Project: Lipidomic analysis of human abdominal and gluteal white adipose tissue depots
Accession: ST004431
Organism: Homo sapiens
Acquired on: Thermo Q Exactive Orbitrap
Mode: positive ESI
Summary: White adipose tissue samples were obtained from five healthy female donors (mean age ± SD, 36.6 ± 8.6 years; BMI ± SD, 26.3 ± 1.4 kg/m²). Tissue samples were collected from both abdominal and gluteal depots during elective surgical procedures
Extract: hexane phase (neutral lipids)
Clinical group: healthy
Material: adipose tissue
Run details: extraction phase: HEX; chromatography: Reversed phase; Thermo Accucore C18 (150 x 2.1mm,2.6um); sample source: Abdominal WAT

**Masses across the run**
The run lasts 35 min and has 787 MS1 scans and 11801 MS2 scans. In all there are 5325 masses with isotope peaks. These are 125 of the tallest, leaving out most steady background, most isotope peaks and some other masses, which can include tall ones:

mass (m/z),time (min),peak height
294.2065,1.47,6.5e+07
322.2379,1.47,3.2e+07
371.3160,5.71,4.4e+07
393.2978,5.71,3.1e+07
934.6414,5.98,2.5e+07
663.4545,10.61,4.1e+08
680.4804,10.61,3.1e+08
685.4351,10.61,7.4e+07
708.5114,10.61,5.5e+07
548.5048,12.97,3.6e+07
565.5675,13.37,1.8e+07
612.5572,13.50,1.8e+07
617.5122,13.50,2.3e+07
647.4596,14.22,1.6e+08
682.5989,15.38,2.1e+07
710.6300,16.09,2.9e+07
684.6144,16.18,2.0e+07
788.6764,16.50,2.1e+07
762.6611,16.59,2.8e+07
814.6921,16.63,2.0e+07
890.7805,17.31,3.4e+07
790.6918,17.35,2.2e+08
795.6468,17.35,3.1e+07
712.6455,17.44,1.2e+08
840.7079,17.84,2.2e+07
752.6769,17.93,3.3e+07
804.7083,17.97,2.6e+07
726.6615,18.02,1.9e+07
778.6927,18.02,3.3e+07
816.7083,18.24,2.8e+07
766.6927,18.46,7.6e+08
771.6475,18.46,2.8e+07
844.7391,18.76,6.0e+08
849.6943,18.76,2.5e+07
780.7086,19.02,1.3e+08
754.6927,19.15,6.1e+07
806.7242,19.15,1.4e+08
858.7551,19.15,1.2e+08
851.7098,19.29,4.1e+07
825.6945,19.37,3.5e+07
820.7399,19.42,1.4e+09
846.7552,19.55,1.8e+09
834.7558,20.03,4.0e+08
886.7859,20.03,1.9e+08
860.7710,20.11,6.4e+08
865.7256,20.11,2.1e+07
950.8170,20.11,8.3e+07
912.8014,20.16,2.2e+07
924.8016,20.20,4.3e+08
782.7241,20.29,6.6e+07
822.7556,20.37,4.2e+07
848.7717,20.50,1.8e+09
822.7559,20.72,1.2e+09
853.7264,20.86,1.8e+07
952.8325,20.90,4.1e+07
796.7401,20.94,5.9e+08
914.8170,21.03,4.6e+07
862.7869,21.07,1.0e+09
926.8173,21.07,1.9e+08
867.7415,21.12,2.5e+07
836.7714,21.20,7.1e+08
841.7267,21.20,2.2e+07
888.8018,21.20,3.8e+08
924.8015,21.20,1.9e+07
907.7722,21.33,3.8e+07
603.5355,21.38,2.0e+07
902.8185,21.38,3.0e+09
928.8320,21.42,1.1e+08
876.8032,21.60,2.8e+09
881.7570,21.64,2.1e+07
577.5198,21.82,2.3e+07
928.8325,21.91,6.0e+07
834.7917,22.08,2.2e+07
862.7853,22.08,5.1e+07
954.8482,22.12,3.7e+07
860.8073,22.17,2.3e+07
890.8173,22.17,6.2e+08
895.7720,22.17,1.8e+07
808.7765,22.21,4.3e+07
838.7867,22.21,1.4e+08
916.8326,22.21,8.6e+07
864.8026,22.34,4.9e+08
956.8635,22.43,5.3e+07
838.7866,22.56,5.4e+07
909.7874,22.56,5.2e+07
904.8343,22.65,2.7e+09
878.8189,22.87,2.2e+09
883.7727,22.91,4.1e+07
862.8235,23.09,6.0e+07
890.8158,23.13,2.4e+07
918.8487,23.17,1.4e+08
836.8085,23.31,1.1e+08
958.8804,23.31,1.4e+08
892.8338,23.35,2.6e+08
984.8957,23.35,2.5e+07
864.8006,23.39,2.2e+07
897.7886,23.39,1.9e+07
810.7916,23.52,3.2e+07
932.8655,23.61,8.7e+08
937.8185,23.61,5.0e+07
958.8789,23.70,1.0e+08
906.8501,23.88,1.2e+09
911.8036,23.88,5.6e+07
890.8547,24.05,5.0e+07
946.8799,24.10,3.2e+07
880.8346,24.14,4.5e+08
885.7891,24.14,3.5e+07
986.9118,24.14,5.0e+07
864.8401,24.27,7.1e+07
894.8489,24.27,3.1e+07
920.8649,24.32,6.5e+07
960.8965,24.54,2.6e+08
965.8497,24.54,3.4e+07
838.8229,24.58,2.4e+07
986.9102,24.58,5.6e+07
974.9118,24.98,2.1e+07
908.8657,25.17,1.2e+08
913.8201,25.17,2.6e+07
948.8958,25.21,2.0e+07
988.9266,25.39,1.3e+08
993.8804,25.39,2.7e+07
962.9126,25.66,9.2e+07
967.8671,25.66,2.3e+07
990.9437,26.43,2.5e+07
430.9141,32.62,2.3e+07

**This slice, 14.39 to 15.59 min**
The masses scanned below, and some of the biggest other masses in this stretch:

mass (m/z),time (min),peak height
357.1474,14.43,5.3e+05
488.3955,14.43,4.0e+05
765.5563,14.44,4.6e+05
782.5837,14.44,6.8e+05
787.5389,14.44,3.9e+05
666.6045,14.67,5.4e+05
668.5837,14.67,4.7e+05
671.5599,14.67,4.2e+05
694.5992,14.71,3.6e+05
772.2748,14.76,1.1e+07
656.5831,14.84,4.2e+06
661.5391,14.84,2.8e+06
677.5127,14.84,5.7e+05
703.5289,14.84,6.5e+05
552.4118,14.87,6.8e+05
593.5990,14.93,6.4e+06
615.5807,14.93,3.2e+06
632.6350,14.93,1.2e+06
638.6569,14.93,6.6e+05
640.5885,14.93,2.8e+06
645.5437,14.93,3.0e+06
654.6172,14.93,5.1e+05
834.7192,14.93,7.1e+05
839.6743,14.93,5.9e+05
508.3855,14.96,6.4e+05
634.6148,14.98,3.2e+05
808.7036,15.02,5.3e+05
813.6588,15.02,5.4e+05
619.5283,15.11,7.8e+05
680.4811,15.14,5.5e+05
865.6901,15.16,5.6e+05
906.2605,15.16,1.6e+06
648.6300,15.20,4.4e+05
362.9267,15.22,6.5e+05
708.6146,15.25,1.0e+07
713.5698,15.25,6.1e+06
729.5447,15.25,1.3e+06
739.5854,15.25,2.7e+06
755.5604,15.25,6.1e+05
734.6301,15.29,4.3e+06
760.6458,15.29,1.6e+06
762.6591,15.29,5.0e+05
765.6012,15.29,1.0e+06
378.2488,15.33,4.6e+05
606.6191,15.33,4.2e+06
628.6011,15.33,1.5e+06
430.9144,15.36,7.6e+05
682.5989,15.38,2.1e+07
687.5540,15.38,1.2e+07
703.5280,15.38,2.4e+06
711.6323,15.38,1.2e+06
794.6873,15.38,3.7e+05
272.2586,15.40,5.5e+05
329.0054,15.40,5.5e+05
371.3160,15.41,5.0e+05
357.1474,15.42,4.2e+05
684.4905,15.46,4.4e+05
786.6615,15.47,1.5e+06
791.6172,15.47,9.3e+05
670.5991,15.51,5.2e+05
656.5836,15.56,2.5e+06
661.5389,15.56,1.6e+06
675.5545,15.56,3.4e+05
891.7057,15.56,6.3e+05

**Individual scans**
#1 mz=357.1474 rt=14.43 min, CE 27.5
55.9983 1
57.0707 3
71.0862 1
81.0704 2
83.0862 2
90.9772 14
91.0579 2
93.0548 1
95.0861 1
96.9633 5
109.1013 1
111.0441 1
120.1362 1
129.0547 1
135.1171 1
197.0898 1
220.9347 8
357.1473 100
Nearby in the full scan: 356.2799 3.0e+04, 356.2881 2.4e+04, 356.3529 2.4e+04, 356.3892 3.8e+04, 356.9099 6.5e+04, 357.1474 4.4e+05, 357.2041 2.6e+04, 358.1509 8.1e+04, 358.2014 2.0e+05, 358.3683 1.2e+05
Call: Fragments with one fitting formula: 111.0441 C6H7O2+, 109.1013 C8H13+, 95.0861 C7H11+, 93.0548 C3H9O3+, 83.0862 C6H11+, 81.0704 C6H9+, 71.0862 C5H11+, 57.0707 C4H9+.

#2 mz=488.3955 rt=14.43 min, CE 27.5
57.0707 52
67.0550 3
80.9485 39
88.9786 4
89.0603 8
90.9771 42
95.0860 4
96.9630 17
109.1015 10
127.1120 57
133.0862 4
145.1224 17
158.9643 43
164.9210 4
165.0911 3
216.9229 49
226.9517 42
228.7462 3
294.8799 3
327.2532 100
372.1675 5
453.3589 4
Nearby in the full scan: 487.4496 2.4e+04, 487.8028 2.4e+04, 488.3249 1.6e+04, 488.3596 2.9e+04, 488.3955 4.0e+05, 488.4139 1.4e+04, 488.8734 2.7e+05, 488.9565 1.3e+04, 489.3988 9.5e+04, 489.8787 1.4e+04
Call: Ion formula C27H54NO6+; adduct and structure open.

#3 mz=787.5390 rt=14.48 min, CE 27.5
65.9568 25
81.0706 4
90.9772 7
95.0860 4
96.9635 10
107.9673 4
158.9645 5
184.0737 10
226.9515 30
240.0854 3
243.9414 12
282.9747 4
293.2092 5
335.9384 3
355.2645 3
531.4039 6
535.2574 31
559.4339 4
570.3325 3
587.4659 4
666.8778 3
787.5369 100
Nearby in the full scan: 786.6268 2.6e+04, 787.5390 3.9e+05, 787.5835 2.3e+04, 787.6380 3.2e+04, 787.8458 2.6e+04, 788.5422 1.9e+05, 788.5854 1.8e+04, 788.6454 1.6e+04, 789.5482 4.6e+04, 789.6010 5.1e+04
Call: Fragments with one fitting formula: 95.0860 C7H11+, 81.0706 C6H9+.

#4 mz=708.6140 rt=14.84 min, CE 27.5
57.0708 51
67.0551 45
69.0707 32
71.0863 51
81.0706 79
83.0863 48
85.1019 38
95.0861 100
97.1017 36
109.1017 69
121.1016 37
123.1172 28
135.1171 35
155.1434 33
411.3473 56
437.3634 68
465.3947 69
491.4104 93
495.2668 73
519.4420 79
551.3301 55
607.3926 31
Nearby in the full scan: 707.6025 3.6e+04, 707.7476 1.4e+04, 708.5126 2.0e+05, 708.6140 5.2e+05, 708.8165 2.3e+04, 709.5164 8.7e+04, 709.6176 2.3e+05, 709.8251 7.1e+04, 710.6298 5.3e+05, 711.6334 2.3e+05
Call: [M+NH4]+ of TG 40:2, C43H78O6 (rule-based lipid annotation). Only the total of carbons and double bonds is known.
Fragment ions: 57.0708 C4H9+; 67.0551 C5H7+; 69.0707 C5H9+; 71.0863 C5H11+; 81.0706 C6H9+; 83.0863 C6H11+; 85.1019 C6H13+; 95.0861 C7H11+; 97.1017 C7H13+; 109.1017 C8H13+; 155.1434 C10H19O+; 411.3473 C25H47O4+; 437.3634 C27H49O4+; 465.3947 C29H53O4+; 491.4104 C31H55O4+; 519.4420 C33H59O4+

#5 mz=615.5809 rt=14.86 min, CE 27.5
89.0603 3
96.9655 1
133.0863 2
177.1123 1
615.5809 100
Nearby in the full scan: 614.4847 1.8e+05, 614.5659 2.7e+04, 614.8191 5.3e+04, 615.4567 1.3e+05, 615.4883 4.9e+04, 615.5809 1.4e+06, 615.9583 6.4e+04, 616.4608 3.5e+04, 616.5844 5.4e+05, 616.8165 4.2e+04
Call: [M+Na]+ of C38H76N2O2; probably CCCCCCCCCCCCCCCCCC(=O)NCCNC(=O)CCCCCCCCCCCCCCCCC or a near isomer. Another ion of the same compound would help confirm this.

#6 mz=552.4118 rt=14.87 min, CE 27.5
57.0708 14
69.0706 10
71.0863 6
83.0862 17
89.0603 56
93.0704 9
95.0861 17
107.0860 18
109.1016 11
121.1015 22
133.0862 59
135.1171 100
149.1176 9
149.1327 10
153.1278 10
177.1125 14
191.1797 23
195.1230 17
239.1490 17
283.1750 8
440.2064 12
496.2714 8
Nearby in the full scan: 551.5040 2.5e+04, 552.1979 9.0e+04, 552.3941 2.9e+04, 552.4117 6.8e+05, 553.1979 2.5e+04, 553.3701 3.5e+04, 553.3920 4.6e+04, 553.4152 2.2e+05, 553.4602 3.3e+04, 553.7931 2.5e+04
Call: Best ion formula, uncertain: C28H58NO9+.
Fragment ions: 57.0708 C4H9+; 69.0706 C5H9+; 71.0863 C5H11+; 83.0862 C6H11+; 89.0603 C4H9O2+; 93.0704 C7H9+; 95.0861 C7H11+; 107.0860 C8H11+; 109.1016 C8H13+; 133.0862 C6H13O3+; 149.1176 C7H17O3+; 149.1327 C11H17+; 153.1278 C10H17O+; 177.1125 C8H17O4+; 191.1797 C14H23+; 195.1230 C8H19O5+

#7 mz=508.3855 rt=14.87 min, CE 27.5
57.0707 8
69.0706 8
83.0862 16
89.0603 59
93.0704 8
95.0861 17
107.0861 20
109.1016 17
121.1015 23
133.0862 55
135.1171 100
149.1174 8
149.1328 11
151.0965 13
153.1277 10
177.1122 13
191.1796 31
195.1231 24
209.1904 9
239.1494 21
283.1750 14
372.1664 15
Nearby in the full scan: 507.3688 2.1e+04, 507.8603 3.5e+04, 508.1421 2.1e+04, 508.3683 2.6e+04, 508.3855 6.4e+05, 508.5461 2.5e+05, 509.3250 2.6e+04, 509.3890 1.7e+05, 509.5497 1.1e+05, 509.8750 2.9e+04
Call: C26H54NO8+; most likely C26H50O8 as [M+NH4]+. No structure assigned.
Fragment ions: 57.0707 C4H9+; 69.0706 C5H9+; 83.0862 C6H11+; 89.0603 C4H9O2+; 93.0704 C7H9+; 95.0861 C7H11+; 107.0861 C8H11+; 109.1016 C8H13+; 133.0862 C6H13O3+; 149.1174 C7H17O3+; 149.1328 C11H17+; 151.0965 C6H15O4+; 153.1277 C10H17O+; 177.1122 C8H17O4+; 191.1796 C14H23+; 195.1231 C8H19O5+; 209.1904 C14H25O+; 239.1494 C10H23O6+

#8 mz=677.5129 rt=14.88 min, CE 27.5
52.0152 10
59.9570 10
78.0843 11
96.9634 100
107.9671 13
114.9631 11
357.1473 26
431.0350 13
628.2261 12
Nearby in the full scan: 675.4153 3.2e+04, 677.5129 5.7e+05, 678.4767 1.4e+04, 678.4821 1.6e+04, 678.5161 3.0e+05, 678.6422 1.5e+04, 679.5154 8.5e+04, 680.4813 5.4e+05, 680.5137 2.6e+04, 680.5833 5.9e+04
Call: Ion formula C39H74KO6+; adduct and structure open. Another ion of the same compound would help confirm this. Some main peaks are unassigned, so the spectrum may be mixed.

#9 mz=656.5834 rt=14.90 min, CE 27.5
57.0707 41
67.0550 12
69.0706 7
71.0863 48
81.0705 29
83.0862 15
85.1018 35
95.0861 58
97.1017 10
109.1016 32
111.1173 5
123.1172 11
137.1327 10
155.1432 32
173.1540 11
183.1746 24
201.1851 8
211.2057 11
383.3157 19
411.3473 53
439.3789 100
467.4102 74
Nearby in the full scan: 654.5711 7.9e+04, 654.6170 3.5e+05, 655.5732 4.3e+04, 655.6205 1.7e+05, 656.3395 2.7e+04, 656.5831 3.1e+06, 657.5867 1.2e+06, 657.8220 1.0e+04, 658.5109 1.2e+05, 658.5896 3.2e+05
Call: Comes out with scan 8, and together they fit one molecule, C39H74O6, as [M+K]+ there and [M+NH4]+ here. Lipid: TG 36:0 (C39H74O6, [M+NH4]+). Sum composition; the individual chains are not resolved.
Fragment ions: 57.0707 C4H9+; 67.0550 C5H7+; 69.0706 C5H9+; 71.0863 C5H11+; 81.0705 C6H9+; 83.0862 C6H11+; 85.1018 C6H13+; 95.0861 C7H11+; 97.1017 C7H13+; 109.1016 C8H13+; 111.1173 C8H15+; 137.1327 C10H17+; 155.1432 C10H19O+; 173.1540 C10H21O2+; 183.1746 C12H23O+; 201.1851 C12H25O2+; 211.2057 C14H27O+; 411.3473 C25H47O4+; 439.3789 C27H51O4+; 467.4102 C29H55O4+

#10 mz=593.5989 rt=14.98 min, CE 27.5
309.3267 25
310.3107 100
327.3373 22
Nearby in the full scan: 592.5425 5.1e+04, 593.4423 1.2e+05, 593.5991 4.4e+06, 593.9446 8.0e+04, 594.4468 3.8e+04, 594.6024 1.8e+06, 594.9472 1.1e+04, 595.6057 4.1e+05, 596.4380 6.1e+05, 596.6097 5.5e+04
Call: Comes out with scan 5, and together they fit one molecule, C38H76N2O2, as [M+Na]+ there and [M+H]+ here. [M+H]+ of C38H76N2O2; probably CCCCCCCCCCCCCCCCCC(=O)NCCNC(=O)CCCCCCCCCCCCCCCCC or a near isomer.
Fragment ions: 309.3267 C20H41N2+; 310.3107 C20H40NO+

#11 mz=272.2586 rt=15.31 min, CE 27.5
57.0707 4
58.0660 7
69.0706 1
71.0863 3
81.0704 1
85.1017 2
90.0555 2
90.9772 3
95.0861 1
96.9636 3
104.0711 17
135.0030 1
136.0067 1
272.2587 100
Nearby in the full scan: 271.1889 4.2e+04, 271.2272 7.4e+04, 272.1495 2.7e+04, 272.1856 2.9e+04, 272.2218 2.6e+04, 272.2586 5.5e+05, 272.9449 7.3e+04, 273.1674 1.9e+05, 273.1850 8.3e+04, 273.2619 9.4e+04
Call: [M+H]+ of C16H33NO2; probably 2-(Dodecyldimethylammonio)acetate, CCCCCCCCCCCC[N+](C)(C)CC(=O)[O-] or a near isomer.
Fragment ions: 57.0707 C4H9+; 58.0660 C3H8N+; 71.0863 C5H11+; 85.1017 C6H13+; 90.0555 C3H8NO2+; 104.0711 C4H10NO2+; 272.2587 C16H34NO2+ precursor

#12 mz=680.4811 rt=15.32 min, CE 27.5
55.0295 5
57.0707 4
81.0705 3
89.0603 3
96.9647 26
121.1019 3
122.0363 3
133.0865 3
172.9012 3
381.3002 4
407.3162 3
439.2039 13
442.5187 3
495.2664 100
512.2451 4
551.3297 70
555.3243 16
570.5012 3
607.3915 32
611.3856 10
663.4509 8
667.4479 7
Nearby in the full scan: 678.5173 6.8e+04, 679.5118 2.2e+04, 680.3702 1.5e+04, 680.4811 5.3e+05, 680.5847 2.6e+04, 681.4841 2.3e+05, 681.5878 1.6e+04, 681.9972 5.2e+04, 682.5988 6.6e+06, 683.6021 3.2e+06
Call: [M+NH4]+ of C42H63O4P; a weak lead is Tris(2,4-di-tert-butylphenyl)phosphate, CC(C)(C)c1ccc(OP(=O)(Oc2ccc(C(C)(C)C)cc2C(C)(C)C)Oc2ccc(C(C)(C)C)cc2C(C)(C)C)c(C(C)(C)C)c1 or something close to it. Class: Organic phosphoric acids and derivatives.
Fragment ions: 439.2039 C26H32O4P+; 495.2664 C30H40O4P+; 551.3297 C34H48O4P+
Structure candidates for C42H63O4P [M+NH4]+, most likely first: Tris(2,4-di-tert-butylphenyl)phosphate, CC(C)(C)c1ccc(OP(=O)(Oc2ccc(C(C)(C)C)cc2C(C)(C)C)Oc2ccc(C(C)(C)C)cc2C(C)(C)C)c(C(C)(C)C)c1 31%; other 69%

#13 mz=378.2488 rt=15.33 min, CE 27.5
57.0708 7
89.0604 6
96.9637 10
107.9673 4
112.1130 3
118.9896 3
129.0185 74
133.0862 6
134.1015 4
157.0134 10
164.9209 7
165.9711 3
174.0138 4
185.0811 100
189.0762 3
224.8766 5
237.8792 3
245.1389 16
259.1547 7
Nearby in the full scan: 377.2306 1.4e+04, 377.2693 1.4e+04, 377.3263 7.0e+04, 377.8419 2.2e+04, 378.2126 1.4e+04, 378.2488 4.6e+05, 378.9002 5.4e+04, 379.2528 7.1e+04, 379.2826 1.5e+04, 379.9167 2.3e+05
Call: Likely Tributyl citrate, CCCCOC(=O)CC(O)(CC(=O)OCCCC)C(=O)OCCCC (C18H32O7, [M+NH4]+).
Fragment ions: 57.0708 C4H9+ (*CCCC); 89.0604 C4H9O2+; 129.0185 C5H5O4+; 133.0862 C6H13O3+; 157.0134 C6H5O5+; 185.0811 C9H13O4+; 245.1389 C12H21O5+ (*C(O)(CC(=O)OCCCC)C(=O)OCCCC); 259.1547 C13H23O5+
Structure candidates for C18H32O7 [M+NH4]+, most likely first: Tributyl citrate, CCCCOC(=O)CC(O)(CC(=O)OCCCC)C(=O)OCCCC 72%; tris(2-methylpropyl) 2-hydroxypropane-1,2,3-tricarboxylate, CC(C)COC(=O)CC(O)(CC(=O)OCC(C)C)C(=O)OCC(C)C 5%; dibutyl 2-(1-butylperoxyethenyl)-2-hydroxybutanedioate, C=C(OOCCCC)C(O)(CC(=O)OCCCC)C(=O)OCCCC 3%; other 20%

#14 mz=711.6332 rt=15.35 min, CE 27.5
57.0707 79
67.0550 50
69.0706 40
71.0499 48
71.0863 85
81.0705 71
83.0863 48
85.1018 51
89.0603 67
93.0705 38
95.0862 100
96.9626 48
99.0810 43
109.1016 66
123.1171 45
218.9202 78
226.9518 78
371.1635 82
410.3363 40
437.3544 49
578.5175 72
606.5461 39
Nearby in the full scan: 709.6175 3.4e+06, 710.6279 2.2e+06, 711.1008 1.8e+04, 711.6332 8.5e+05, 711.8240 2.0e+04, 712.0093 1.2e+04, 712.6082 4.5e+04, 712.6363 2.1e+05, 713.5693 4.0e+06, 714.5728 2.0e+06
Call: Fragments with one fitting formula: 109.1016 C8H13+, 99.0810 C6H11O+, 95.0862 C7H11+, 93.0705 C7H9+, 89.0603 C4H9O2+, 85.1018 C6H13+, 83.0863 C6H11+, 81.0705 C6H9+, 71.0863 C5H11+, 71.0499 C4H7O+, 69.0706 C5H9+, 67.0550 C5H7+, 57.0707 C4H9+.

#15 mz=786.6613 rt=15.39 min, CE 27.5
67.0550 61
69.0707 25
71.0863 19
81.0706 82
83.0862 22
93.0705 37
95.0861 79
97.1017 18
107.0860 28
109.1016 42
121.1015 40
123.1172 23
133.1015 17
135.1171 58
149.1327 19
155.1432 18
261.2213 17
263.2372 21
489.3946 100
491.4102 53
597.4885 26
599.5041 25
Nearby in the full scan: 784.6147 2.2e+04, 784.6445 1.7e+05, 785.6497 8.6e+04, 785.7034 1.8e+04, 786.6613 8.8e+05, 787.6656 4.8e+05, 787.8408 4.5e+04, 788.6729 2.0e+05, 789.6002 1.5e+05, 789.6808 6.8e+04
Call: [M+NH4]+ of TG 46:5, C49H84O6 (rule-based lipid annotation). Only the total of carbons and double bonds is known.
Fragment ions: 67.0550 C5H7+; 69.0707 C5H9+; 71.0863 C5H11+; 81.0706 C6H9+; 83.0862 C6H11+; 93.0705 C7H9+; 95.0861 C7H11+; 97.1017 C7H13+; 107.0860 C8H11+; 109.1016 C8H13+; 133.1015 C10H13+; 149.1327 C11H17+; 155.1432 C10H19O+; 263.2372 C18H31O+; 489.3946 C31H53O4+; 491.4102 C31H55O4+; 597.4885 C39H65O4+; 599.5041 C39H67O4+

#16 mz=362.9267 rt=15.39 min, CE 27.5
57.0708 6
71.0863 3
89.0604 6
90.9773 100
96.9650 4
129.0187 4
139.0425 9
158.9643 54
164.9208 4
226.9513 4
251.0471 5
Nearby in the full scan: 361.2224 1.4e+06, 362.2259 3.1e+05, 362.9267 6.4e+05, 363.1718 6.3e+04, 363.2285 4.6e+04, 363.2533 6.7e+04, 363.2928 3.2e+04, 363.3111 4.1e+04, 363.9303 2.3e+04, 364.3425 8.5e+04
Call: Likely salt cluster ion.

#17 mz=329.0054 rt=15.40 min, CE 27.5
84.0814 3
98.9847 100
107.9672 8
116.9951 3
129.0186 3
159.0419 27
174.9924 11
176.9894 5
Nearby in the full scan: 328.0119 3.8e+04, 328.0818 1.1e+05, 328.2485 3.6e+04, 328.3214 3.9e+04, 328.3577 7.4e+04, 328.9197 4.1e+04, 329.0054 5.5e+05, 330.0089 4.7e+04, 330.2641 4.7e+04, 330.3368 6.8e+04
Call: Best ion formula, uncertain: C9H19Cl3O4P+. The selected precursor is its M+2 isotope peak.

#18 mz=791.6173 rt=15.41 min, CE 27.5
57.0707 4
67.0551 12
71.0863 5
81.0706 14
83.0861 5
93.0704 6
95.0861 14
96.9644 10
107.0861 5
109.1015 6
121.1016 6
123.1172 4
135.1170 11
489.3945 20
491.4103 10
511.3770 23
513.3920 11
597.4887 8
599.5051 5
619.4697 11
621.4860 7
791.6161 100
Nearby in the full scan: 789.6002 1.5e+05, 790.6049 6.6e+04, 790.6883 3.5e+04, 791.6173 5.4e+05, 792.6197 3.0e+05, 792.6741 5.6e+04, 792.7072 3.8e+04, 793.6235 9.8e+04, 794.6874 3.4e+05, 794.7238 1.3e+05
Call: Elutes with scan 15, and the two masses fit one molecule, C49H84O6, as [M+NH4]+ there and [M+Na]+ here. The ion is then C49H84NaO6+.
Fragment ions: 57.0707 C4H9+; 67.0551 C5H7+; 71.0863 C5H11+; 81.0706 C6H9+; 83.0861 C6H11+; 93.0704 C7H9+; 95.0861 C7H11+; 107.0861 C8H11+; 109.1015 C8H13+; 511.3770 C31H52NaO4+; 513.3920 C31H54NaO4+; 621.4860 C39H66NaO4+; 791.6161 C49H84NaO6+ precursor

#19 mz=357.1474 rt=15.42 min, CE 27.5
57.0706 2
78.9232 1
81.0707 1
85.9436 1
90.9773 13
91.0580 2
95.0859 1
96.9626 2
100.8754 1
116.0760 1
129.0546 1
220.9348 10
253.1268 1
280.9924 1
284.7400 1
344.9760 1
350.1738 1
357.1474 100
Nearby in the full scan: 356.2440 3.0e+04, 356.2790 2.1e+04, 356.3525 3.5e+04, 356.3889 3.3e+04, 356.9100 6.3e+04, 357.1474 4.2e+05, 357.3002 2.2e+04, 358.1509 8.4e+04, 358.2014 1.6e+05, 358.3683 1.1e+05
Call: Fragments with one fitting formula: 95.0859 C7H11+, 81.0707 C6H9+, 57.0706 C4H9+.

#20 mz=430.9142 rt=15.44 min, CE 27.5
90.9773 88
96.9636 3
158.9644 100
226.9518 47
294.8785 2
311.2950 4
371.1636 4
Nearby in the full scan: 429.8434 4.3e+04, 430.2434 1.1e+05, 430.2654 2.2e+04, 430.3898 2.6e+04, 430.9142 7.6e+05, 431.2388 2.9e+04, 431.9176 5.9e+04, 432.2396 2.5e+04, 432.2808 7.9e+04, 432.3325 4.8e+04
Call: Likely salt cluster ion.

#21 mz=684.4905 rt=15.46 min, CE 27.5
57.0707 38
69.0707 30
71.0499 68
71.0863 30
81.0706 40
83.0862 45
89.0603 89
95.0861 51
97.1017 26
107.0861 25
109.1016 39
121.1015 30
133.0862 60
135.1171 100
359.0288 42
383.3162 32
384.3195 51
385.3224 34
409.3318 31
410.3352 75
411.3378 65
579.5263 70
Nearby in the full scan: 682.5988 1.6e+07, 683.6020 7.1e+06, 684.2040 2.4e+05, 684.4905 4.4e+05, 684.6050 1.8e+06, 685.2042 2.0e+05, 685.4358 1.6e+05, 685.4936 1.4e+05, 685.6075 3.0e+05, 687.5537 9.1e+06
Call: Best ion formula, uncertain: C34H70NO12+. The call may need more than this one scan. The spectrum may be mixed.
Fragment ions: 57.0707 C4H9+; 69.0707 C5H9+; 71.0499 C4H7O+; 71.0863 C5H11+; 81.0706 C6H9+; 83.0862 C6H11+; 89.0603 C4H9O2+; 95.0861 C7H11+; 97.1017 C7H13+; 107.0861 C8H11+; 109.1016 C8H13+; 133.0862 C6H13O3+

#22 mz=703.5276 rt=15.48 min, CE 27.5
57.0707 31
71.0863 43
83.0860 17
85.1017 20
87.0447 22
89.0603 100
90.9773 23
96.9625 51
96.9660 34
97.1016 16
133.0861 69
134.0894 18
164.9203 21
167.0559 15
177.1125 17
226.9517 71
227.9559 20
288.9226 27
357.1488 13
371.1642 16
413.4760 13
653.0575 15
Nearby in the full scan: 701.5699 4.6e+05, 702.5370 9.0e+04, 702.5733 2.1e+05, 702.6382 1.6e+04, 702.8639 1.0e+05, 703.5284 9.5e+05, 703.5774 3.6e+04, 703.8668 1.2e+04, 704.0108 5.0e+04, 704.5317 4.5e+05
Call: Best ion formula, uncertain: C41H76KO6+.
Fragment ions: 57.0707 C4H9+; 71.0863 C5H11+; 83.0860 C6H11+; 85.1017 C6H13+; 87.0447 C4H7O2+; 97.1016 C7H13+; 167.0559 C5H11O6+; 357.1488 C19H26KO4+; 371.1642 C20H28KO4+

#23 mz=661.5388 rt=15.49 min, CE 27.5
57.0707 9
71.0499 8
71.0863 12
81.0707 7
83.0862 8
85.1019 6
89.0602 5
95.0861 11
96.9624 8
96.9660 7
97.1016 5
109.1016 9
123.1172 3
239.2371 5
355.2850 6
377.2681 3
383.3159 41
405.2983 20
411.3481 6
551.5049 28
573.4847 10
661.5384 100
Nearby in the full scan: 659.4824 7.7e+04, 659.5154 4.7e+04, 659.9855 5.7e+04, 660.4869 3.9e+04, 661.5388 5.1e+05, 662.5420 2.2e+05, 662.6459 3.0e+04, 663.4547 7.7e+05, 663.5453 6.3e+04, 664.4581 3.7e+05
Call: C39H74NaO6+; most likely C39H74O6 as [M+Na]+. No structure assigned.
Fragment ions: 57.0707 C4H9+; 71.0499 C4H7O+; 71.0863 C5H11+; 81.0707 C6H9+; 83.0862 C6H11+; 85.1019 C6H13+; 95.0861 C7H11+; 97.1016 C7H13+; 109.1016 C8H13+; 239.2371 C16H31O+; 355.2850 C21H39O4+; 377.2681 C21H38NaO4+; 383.3159 C21H44NaO4+; 405.2983 C23H42NaO4+; 411.3481 C25H47O4+; 661.5384 C39H74NaO6+ precursor

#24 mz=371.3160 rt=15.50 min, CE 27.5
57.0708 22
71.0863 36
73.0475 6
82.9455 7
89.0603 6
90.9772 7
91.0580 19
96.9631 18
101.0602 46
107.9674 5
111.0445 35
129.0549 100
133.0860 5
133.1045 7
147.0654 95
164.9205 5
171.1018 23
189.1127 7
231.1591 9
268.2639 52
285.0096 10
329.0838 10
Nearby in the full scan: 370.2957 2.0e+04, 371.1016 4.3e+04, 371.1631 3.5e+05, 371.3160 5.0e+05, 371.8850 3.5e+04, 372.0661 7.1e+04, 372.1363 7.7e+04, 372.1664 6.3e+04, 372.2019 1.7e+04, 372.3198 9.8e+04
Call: [M+H]+ of C22H42O4; best candidate, uncertain: Di(2-ethylhexyl) adipate, CCCCC(CC)COC(=O)CCCCC(=O)OCC(CC)CCCC.
Fragment ions: 57.0708 C4H9+; 71.0863 C5H11+; 101.0602 C5H9O2+; 111.0445 C6H7O2+; 129.0549 C6H9O3+; 147.0654 C6H11O4+; 171.1018 C9H15O3+; 189.1127 C9H17O4+
Structure candidates for C22H42O4 [M+H]+, most likely first: Di(2-ethylhexyl) adipate, CCCCC(CC)COC(=O)CCCCC(=O)OCC(CC)CCCC 68%; Dioctyl adipate, CCCCCCCCOC(=O)CCCCC(=O)OCCCCCCCC 8%; other 24%

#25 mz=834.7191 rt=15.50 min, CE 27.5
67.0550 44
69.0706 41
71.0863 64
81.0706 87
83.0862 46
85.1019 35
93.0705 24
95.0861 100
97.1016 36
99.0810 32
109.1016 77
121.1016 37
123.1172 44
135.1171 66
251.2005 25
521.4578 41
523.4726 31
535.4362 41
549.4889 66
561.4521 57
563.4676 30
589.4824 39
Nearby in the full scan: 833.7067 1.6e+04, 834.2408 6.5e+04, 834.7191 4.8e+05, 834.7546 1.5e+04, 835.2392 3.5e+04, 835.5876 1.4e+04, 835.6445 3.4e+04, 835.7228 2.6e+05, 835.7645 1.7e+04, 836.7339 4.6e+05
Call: Best ion formula, uncertain: C51H96NO7+.
Fragment ions: 67.0550 C5H7+; 69.0706 C5H9+; 71.0863 C5H11+; 81.0706 C6H9+; 83.0862 C6H11+; 85.1019 C6H13+; 93.0705 C7H9+; 95.0861 C7H11+; 97.1016 C7H13+; 99.0810 C6H11O+; 109.1016 C8H13+; 521.4578 C33H61O4+; 523.4726 C33H63O4+; 535.4362 C33H59O5+; 549.4889 C35H65O4+; 561.4521 C35H61O5+; 563.4676 C35H63O5+

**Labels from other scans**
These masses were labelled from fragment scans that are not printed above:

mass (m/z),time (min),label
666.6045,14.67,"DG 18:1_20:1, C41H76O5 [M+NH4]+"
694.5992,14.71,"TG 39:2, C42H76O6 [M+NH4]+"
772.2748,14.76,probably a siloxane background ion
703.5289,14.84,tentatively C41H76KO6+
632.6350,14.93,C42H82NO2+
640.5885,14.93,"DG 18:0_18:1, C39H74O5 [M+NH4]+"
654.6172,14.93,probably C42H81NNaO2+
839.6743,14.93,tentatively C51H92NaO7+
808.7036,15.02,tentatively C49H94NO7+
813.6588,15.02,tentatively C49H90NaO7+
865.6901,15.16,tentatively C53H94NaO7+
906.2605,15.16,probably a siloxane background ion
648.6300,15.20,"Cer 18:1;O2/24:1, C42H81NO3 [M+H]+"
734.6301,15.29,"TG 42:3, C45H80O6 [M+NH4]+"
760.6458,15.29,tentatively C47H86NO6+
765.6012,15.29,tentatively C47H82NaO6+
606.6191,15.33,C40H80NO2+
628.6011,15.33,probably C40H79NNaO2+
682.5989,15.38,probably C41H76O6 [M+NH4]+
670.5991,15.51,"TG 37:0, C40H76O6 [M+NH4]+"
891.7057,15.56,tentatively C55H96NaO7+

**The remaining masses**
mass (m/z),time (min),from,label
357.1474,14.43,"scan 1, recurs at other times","unknown (perhaps background, or a peak's tail)"
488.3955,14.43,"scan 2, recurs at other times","probably C27H54NO6+ (perhaps background, or a peak's tail)"
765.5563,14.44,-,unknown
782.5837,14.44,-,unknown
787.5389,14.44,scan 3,unknown
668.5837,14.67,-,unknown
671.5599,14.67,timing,probably [M+Na]+ of the molecule that gives 666.6045 (DG 18:1_20:1)
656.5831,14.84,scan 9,"TG 36:0, C39H74O6 [M+NH4]+"
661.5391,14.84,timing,probably [M+Na]+ of the molecule that gives 656.5831 (TG 36:0)
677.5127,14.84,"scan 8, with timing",probably [M+K]+ of the molecule that gives 656.5831 (TG 36:0)
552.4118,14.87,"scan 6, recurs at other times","tentatively C28H58NO9+ (perhaps background, or a peak's tail)"
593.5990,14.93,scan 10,"likely CCCCCCCCCCCCCCCCCC(=O)NCCNC(=O)CCCCCCCCCCCCCCCCC or an isomer, C38H76N2O2 [M+H]+, usually a lab contaminant"
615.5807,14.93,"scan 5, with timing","probably [M+Na]+ of the molecule that gives 593.5990 (C38H76N2O2), usually a lab contaminant"
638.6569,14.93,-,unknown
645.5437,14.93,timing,probably [M+Na]+ of the molecule that gives 640.5885 (DG 18:0_18:1)
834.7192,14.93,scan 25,tentatively C51H96NO7+
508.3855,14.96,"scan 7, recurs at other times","probably C26H50O8 [M+NH4]+ (perhaps background, or a peak's tail)"
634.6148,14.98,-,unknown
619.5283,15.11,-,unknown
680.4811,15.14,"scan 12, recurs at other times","tentatively Tris(2,4-di-tert-butylphenyl)phosphate or an isomer, C42H63O4P [M+NH4]+, usually a lab contaminant (perhaps background, or a peak's tail)"
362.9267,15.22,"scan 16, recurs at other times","probably a salt cluster ion (perhaps background, or a peak's tail)"
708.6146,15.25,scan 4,"TG 40:2, C43H78O6 [M+NH4]+"
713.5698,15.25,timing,probably [M+Na]+ of the molecule that gives 708.6146 (TG 40:2)
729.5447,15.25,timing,probably [M+K]+ of the molecule that gives 708.6146 (TG 40:2)
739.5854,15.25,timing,probably [M+Na]+ of the molecule that gives 734.6301 (TG 42:3)
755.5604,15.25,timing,probably [M+K]+ of the molecule that gives 734.6301 (TG 42:3)
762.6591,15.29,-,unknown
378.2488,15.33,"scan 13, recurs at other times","likely Tributyl citrate, C18H32O7 [M+NH4]+, usually a lab contaminant (perhaps background, or a peak's tail)"
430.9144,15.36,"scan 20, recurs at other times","probably a salt cluster ion (perhaps background, or a peak's tail)"
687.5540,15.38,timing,probably [M+Na]+ of the molecule that gives 682.5989 (C41H76O6)
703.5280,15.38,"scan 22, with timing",probably [M+K]+ of the molecule that gives 682.5989 (C41H76O6)
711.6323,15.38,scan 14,unknown
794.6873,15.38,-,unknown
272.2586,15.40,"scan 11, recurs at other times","likely 2-(Dodecyldimethylammonio)acetate or an isomer, C16H33NO2 [M+H]+, usually a lab contaminant (perhaps background, or a peak's tail)"
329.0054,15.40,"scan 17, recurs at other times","perhaps an isotope peak of C9H19Cl3O4P+ (perhaps background, or a peak's tail)"
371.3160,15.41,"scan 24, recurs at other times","tentatively Di(2-ethylhexyl) adipate, C22H42O4 [M+H]+, usually a lab contaminant (perhaps background, or a peak's tail)"
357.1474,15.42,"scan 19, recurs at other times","unknown (perhaps background, or a peak's tail)"
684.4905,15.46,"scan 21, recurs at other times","tentatively C34H70NO12+ (the spectrum may be mixed) (perhaps background, or a peak's tail)"
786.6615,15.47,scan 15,"TG 46:5, C49H84O6 [M+NH4]+"
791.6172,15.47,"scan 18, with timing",probably [M+Na]+ of the molecule that gives 786.6615 (TG 46:5)
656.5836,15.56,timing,probably [M+NH4]+ of the molecule that gives 661.5389 (C39H74O6)
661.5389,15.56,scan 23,probably C39H74O6 [M+Na]+
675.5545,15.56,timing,probably [M+Na]+ of the molecule that gives 670.5991 (TG 37:0)

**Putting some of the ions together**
- At 14.67 min, 2 masses probably come from one molecule, DG 18:1_20:1 (C41H76O5): 666.6045 [M+NH4]+ and 671.5599 [M+Na]+.
- At 14.84 min, 3 masses probably come from one molecule, TG 36:0 (C39H74O6): 656.5831 [M+NH4]+, 661.5391 [M+Na]+ and 677.5127 [M+K]+.
- At 14.93 min, 2 masses probably come from one molecule, likely CCCCCCCCCCCCCCCCCC(=O)NCCNC(=O)CCCCCCCCCCCCCCCCC or an isomer (C38H76N2O2), usually a lab contaminant: 593.5990 [M+H]+ and 615.5807 [M+Na]+.
- At 14.93 min, 2 masses probably come from one molecule, DG 18:0_18:1 (C39H74O5): 640.5885 [M+NH4]+ and 645.5437 [M+Na]+.
- At 15.25 min, 3 masses probably come from one molecule, TG 40:2 (C43H78O6): 708.6146 [M+NH4]+, 713.5698 [M+Na]+ and 729.5447 [M+K]+.
- At 15.29 min, 3 masses probably come from one molecule, TG 42:3 (C45H80O6): 734.6301 [M+NH4]+, 739.5854 [M+Na]+ and 755.5604 [M+K]+.
- At 15.38 min, 3 masses probably come from one molecule, C41H76O6: 682.5989 [M+NH4]+, 687.5540 [M+Na]+ and 703.5280 [M+K]+.
- At 15.47 min, 2 masses probably come from one molecule, TG 46:5 (C49H84O6): 786.6615 [M+NH4]+ and 791.6172 [M+Na]+.
- At 15.51 min, 2 masses probably come from one molecule, TG 37:0 (C40H76O6): 670.5991 [M+NH4]+ and 675.5545 [M+Na]+.
- At 15.56 min, 2 masses probably come from one molecule, C39H74O6: 661.5389 [M+Na]+ and 656.5836 [M+NH4]+.